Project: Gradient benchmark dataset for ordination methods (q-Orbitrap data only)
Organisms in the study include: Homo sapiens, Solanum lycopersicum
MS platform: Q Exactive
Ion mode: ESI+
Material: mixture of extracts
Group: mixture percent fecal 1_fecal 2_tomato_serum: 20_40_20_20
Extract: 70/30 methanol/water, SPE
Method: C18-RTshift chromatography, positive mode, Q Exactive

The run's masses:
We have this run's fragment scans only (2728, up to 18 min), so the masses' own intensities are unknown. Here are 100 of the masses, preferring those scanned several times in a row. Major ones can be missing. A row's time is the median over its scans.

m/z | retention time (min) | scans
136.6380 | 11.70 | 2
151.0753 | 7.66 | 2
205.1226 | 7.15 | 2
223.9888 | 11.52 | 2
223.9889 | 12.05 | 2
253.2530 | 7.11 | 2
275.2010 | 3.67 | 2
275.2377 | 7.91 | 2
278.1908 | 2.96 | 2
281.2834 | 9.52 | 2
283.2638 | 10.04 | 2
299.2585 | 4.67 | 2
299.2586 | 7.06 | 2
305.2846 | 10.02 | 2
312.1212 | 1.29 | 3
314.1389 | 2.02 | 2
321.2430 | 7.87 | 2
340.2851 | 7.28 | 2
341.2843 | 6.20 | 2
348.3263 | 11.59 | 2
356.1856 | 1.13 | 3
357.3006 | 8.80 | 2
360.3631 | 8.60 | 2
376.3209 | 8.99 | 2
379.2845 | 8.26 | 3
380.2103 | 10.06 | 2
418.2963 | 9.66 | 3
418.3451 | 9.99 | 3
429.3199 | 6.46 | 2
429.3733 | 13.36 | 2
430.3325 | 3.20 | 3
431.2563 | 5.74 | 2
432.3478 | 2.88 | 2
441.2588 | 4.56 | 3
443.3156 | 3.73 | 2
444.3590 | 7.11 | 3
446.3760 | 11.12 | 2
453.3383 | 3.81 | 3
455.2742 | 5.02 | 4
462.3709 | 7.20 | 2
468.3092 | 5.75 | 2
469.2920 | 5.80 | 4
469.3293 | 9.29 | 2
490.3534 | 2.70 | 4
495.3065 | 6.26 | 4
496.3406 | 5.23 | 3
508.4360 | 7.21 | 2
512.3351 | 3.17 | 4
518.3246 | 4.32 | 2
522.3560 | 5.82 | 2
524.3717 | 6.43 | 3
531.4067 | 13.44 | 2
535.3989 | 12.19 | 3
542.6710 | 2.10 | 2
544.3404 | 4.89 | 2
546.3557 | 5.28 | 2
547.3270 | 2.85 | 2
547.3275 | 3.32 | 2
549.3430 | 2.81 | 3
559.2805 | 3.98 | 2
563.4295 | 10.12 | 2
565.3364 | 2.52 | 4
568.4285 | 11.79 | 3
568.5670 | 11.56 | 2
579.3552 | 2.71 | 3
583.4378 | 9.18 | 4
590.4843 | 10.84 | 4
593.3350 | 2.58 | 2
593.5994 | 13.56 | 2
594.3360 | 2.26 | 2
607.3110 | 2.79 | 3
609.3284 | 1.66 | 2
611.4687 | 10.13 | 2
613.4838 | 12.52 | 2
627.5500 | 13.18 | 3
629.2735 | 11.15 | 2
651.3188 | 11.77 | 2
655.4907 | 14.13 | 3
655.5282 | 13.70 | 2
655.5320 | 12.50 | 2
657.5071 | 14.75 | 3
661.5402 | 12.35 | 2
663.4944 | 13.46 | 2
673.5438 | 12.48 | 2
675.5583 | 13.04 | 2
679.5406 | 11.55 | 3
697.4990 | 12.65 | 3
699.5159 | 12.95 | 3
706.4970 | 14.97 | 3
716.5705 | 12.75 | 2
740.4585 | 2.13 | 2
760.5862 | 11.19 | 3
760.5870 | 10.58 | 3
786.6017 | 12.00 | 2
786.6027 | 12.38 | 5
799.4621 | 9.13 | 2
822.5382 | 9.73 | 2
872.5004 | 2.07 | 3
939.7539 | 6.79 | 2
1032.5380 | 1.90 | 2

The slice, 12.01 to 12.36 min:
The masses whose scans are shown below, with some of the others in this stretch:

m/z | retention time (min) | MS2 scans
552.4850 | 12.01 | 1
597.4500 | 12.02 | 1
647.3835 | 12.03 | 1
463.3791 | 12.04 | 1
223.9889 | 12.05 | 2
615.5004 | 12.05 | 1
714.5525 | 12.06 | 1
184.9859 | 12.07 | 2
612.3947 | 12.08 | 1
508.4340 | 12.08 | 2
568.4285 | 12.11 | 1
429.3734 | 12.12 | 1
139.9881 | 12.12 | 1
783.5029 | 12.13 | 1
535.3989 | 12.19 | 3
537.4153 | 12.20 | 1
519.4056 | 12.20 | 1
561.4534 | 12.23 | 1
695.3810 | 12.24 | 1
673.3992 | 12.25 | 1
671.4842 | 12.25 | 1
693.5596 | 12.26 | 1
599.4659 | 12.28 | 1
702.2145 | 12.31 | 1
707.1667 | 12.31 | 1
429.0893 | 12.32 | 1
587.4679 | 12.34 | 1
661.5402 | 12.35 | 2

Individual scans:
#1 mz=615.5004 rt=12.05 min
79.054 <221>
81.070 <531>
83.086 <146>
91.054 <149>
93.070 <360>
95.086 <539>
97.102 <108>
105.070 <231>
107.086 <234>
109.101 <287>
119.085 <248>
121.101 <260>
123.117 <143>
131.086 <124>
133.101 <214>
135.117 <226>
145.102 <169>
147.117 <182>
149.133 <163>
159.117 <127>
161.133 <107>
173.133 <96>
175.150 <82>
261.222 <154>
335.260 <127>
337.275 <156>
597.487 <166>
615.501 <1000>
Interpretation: The ion is C39H67O5+. Estimated probability 0.99. Likely class: Glycerolipids.
Fragment ions:
  615.501: C39H67O5+ (precursor)
  597.487: C39H65O4+ (loss of H2O)
  337.275: C21H37O3+
  261.222: C18H29O+
  173.133: C13H17+
  161.133: C12H17+
  159.117: C12H15+
  149.133: C11H17+
  147.117: C11H15+
  145.102: C11H13+
  131.086: C10H11+
  123.117: C9H15+
  119.085: C9H11+
  109.101: C8H13+
  107.086: C8H11+
  105.070: C8H9+
  97.102: C7H13+
  95.086: C7H11+
  93.070: C7H9+
  91.054: C7H7+
  83.086: C6H11+
  81.070: C6H9+
  79.054: C6H7+

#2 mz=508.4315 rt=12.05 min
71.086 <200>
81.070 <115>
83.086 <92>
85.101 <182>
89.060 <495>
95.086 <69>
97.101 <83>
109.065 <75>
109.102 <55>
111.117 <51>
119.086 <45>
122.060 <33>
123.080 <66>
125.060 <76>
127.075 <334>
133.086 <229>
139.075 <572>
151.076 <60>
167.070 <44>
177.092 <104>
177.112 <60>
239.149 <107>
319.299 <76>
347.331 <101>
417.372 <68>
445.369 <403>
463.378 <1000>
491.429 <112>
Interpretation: Small ions: 127.075 C7H11O2+, 125.060 C7H9O2+, 123.080 C8H11O+, 111.117 C8H15+, 109.102 C8H13+, 109.065 C7H9O+, 97.101 C7H13+, 95.086 C7H11+, 89.060 C4H9O2+, 85.101 C6H13+, 83.086 C6H11+, 81.070 C6H9+, 71.086 C5H11+.

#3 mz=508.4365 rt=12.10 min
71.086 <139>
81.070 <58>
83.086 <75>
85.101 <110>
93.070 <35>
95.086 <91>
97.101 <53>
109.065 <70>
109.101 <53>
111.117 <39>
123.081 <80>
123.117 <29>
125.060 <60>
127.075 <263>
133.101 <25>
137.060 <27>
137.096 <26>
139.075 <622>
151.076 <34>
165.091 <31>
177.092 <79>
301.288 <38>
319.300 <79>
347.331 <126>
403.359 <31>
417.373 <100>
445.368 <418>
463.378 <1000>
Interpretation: Ion formula probably C31H58NO4+. Estimated probability 0.83.
Fragment ions:
  463.378: C29H51O4+ (loss of C2H7N)
  445.368: C29H49O3+
  417.373: C28H49O2+ (loss of C3H9NO2)
  347.331: C24H43O+ (loss of C7H15NO3)
  319.300: C22H39O+ (loss of C9H19NO3)
  177.092: C11H13O2+
  139.075: C8H11O2+
  127.075: C7H11O2+
  125.060: C7H9O2+
  123.081: C8H11O+
  109.101: C8H13+
  109.065: C7H9O+
  97.101: C7H13+
  95.086: C7H11+
  85.101: C6H13+
  83.086: C6H11+
  81.070: C6H9+
  71.086: C5H11+

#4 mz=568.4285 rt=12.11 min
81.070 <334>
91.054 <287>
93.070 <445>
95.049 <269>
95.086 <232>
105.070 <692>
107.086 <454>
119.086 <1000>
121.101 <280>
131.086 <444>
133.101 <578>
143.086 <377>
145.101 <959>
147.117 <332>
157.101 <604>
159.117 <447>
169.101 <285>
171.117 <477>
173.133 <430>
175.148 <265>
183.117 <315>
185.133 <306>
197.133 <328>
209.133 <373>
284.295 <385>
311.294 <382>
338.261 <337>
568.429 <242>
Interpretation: Small ions: 173.133 C13H17+, 171.117 C13H15+, 169.101 C13H13+, 159.117 C12H15+, 157.101 C12H13+, 147.117 C11H15+, 145.101 C11H13+, 143.086 C11H11+, 131.086 C10H11+, 119.086 C9H11+, 107.086 C8H11+, 105.070 C8H9+, 95.086 C7H11+, 95.049 C6H7O+, 93.070 C7H9+, 91.054 C7H7+, 81.070 C6H9+. Candidate ion formulas, none certain: C36H59NO2P+, score 0.17.

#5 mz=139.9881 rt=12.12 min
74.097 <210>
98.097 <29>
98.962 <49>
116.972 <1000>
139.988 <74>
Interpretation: Likely inorganic or metal-containing ion. A better scan would help confirm this. Estimated probability 0.78.

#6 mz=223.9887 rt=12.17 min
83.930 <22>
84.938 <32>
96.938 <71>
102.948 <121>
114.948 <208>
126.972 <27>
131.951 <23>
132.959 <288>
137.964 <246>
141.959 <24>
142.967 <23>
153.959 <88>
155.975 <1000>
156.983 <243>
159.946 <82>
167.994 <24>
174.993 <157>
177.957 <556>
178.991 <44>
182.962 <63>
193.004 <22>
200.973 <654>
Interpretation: Likely inorganic or metal-containing ion. Estimated probability 0.80.

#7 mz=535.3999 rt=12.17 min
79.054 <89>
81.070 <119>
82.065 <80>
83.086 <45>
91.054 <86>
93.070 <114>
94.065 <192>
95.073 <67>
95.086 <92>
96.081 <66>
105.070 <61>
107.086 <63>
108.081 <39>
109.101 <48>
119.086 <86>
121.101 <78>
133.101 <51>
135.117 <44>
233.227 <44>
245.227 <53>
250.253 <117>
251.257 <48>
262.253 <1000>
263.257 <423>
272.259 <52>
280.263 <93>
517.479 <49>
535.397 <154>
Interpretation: Small ions: 119.086 C9H11+, 107.086 C8H11+, 105.070 C8H9+, 96.081 C6H10N+, 95.086 C7H11+, 94.065 C6H8N+, 93.070 C7H9+, 91.054 C7H7+, 82.065 C5H8N+, 81.070 C6H9+, 79.054 C6H7+.

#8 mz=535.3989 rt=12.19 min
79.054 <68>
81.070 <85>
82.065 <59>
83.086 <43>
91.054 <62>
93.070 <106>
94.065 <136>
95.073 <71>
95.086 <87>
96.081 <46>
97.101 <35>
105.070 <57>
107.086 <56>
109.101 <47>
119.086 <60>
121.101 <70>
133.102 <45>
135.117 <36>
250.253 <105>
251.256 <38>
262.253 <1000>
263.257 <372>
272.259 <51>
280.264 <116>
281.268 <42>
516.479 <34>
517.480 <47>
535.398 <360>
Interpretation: Small ions: 119.086 C9H11+, 107.086 C8H11+, 105.070 C8H9+, 95.086 C7H11+, 94.065 C6H8N+, 93.070 C7H9+, 91.054 C7H7+, 82.065 C5H8N+, 81.070 C6H9+, 79.054 C6H7+.

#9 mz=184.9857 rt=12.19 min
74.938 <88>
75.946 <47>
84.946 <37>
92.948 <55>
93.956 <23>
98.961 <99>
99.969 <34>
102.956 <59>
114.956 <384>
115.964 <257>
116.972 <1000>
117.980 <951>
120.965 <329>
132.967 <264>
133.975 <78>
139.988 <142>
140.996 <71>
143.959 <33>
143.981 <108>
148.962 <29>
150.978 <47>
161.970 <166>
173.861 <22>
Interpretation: Likely inorganic or metal-containing ion. Estimated probability 0.80.

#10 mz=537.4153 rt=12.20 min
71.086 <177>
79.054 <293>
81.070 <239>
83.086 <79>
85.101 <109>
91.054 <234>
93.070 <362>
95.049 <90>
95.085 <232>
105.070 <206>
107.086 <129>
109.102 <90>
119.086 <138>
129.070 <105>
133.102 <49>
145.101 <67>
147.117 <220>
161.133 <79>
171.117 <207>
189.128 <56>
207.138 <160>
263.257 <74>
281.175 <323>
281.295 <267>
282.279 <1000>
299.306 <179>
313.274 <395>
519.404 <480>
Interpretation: Ion C32H57O6+, likely [M+H]+ of C32H56O6; structure open. Estimated probability 0.72.
Fragment ions:
  519.404: C32H55O5+ (loss of H2O)
  313.274: C19H37O3+
  281.175: C16H25O4+
  207.138: C13H19O2+
  189.128: C13H17O+
  171.117: C13H15+
  161.133: C12H17+
  147.117: C11H15+
  145.101: C11H13+
  129.070: C10H9+
  119.086: C9H11+
  109.102: C8H13+
  107.086: C8H11+
  105.070: C8H9+
  95.085: C7H11+
  95.049: C6H7O+
  93.070: C7H9+
  91.054: C7H7+
  85.101: C6H13+
  83.086: C6H11+
  81.070: C6H9+
  79.054: C6H7+
  71.086: C5H11+

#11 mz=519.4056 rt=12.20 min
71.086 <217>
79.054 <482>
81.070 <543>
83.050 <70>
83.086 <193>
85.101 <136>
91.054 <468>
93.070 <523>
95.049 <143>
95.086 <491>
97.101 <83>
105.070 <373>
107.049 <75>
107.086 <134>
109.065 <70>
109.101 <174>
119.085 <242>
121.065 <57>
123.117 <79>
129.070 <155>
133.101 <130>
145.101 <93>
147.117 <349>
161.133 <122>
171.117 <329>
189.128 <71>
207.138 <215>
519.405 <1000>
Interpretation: Appears at about the same time as scan 10, and the two masses fit one molecule, C32H56O6, as [M+H]+ there and [M+H-H2O]+ here. So this ion is probably C32H55O5+.
Fragment ions:
  519.405: C32H55O5+ (precursor)
  207.138: C13H19O2+
  189.128: C13H17O+
  171.117: C13H15+
  161.133: C12H17+
  147.117: C11H15+
  145.101: C11H13+
  129.070: C10H9+
  123.117: C9H15+
  121.065: C8H9O+
  119.085: C9H11+
  109.101: C8H13+
  109.065: C7H9O+
  107.086: C8H11+
  107.049: C7H7O+
  105.070: C8H9+
  97.101: C7H13+
  95.086: C7H11+
  95.049: C6H7O+
  93.070: C7H9+
  91.054: C7H7+
  85.101: C6H13+
  83.086: C6H11+
  83.050: C5H7O+
  81.070: C6H9+
  79.054: C6H7+
  71.086: C5H11+

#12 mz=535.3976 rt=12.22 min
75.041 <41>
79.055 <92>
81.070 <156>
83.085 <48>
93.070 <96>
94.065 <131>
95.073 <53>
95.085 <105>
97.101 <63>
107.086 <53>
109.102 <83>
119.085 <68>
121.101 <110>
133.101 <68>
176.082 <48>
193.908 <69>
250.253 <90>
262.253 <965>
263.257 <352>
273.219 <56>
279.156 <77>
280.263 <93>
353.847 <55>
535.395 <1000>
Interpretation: Small ions: 119.085 C9H11+, 109.102 C8H13+, 97.101 C7H13+, 95.085 C7H11+, 94.065 C6H8N+, 93.070 C7H9+, 81.070 C6H9+, 79.055 C6H7+.

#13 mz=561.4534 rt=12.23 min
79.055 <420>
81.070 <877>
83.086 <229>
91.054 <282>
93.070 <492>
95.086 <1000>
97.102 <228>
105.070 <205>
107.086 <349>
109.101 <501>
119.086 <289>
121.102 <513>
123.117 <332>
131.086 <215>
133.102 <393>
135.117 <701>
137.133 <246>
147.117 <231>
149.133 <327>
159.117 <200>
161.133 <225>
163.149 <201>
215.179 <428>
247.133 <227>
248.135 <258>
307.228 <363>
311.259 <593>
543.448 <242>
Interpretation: Ion formula probably C35H61O5+.
Fragment ions:
  311.259: C19H35O3+
  307.228: C19H31O3+
  247.133: C15H19O3+
  215.179: C16H23+
  163.149: C12H19+
  161.133: C12H17+
  159.117: C12H15+
  149.133: C11H17+
  147.117: C11H15+
  137.133: C10H17+
  131.086: C10H11+
  123.117: C9H15+
  119.086: C9H11+
  109.101: C8H13+
  107.086: C8H11+
  105.070: C8H9+
  97.102: C7H13+
  95.086: C7H11+
  93.070: C7H9+
  91.054: C7H7+
  83.086: C6H11+
  81.070: C6H9+
  79.055: C6H7+

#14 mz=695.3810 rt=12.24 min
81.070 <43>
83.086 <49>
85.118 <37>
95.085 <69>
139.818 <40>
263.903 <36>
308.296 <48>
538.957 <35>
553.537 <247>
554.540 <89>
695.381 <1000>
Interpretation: Small ions: 95.085 C7H11+, 83.086 C6H11+, 81.070 C6H9+.

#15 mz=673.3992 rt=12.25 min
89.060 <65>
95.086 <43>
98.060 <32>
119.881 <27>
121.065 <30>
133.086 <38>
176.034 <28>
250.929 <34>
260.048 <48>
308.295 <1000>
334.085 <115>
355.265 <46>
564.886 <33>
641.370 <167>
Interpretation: Small ions: 89.060 C4H9O2+. Candidate ion formulas, none certain: C37H58N2O7P+, score 0.09.

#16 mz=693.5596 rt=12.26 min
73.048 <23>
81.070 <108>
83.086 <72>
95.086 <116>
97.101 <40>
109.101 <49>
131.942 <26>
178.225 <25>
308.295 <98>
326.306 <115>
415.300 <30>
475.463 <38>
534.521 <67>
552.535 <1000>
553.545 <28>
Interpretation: Small ions: 95.086 C7H11+, 83.086 C6H11+, 81.070 C6H9+.

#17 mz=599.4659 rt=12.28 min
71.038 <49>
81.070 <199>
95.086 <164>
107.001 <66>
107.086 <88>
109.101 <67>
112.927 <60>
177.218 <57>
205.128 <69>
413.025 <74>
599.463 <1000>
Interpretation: Ion formula probably C36H64NaO5+. A better scan would help confirm this. Estimated probability 0.71.
Fragment ions:
  599.463: C36H64NaO5+ (precursor)
  109.101: C8H13+
  107.086: C8H11+
  95.086: C7H11+
  81.070: C6H9+

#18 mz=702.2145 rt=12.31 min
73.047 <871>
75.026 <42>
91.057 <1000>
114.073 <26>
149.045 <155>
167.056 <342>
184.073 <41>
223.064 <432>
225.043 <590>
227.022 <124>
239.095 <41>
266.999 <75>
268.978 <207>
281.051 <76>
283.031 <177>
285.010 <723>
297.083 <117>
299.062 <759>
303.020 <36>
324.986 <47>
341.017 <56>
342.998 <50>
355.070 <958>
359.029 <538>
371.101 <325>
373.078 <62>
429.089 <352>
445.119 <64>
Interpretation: Likely siloxane background ion. Estimated probability 0.95.

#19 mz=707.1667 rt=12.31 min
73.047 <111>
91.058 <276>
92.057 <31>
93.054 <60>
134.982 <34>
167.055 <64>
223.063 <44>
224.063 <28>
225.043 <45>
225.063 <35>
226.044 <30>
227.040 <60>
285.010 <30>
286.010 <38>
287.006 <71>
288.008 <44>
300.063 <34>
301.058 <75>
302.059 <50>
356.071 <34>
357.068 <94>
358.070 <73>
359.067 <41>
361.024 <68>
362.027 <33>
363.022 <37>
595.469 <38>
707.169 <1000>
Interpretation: Small ions: 93.054 C3H9O3+.

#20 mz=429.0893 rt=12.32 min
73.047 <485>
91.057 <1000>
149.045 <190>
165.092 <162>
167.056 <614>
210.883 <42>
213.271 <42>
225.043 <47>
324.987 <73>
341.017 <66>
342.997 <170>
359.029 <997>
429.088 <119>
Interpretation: Likely siloxane background ion. Estimated probability 0.95.

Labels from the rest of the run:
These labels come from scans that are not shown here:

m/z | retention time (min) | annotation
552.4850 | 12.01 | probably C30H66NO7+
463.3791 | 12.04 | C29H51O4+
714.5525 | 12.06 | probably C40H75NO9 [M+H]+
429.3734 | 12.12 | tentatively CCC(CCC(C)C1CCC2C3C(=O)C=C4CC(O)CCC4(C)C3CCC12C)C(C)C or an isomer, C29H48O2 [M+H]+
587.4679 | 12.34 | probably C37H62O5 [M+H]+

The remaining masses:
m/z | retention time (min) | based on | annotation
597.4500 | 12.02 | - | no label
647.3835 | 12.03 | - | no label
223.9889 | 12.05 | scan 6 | probably an inorganic or metal-containing ion
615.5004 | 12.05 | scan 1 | C39H67O5+
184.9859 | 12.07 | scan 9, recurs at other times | probably an inorganic or metal-containing ion (perhaps background, or a peak's tail)
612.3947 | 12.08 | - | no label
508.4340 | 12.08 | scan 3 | tentatively C31H58NO4+
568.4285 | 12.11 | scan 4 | no label
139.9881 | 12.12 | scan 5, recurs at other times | probably an inorganic or metal-containing ion (perhaps background, or a peak's tail)
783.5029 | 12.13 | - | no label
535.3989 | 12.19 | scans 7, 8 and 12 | no label
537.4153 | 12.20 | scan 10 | probably C32H56O6 [M+H]+
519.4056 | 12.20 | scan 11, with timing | probably [M+H-H2O]+ of the molecule that gives 537.4153 (C32H56O6)
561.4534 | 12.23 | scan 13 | tentatively C35H61O5+
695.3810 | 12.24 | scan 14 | no label
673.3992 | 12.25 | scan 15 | no label
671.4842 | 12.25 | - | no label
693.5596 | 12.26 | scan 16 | no label
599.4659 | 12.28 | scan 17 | tentatively C36H64NaO5+
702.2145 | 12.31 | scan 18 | probably a siloxane background ion
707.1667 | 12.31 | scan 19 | no label
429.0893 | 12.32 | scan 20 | probably a siloxane background ion
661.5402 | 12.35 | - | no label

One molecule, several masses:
- At 12.20 min, 2 masses probably come from one molecule, C32H56O6: 537.4153 [M+H]+ and 519.4056 [M+H-H2O]+.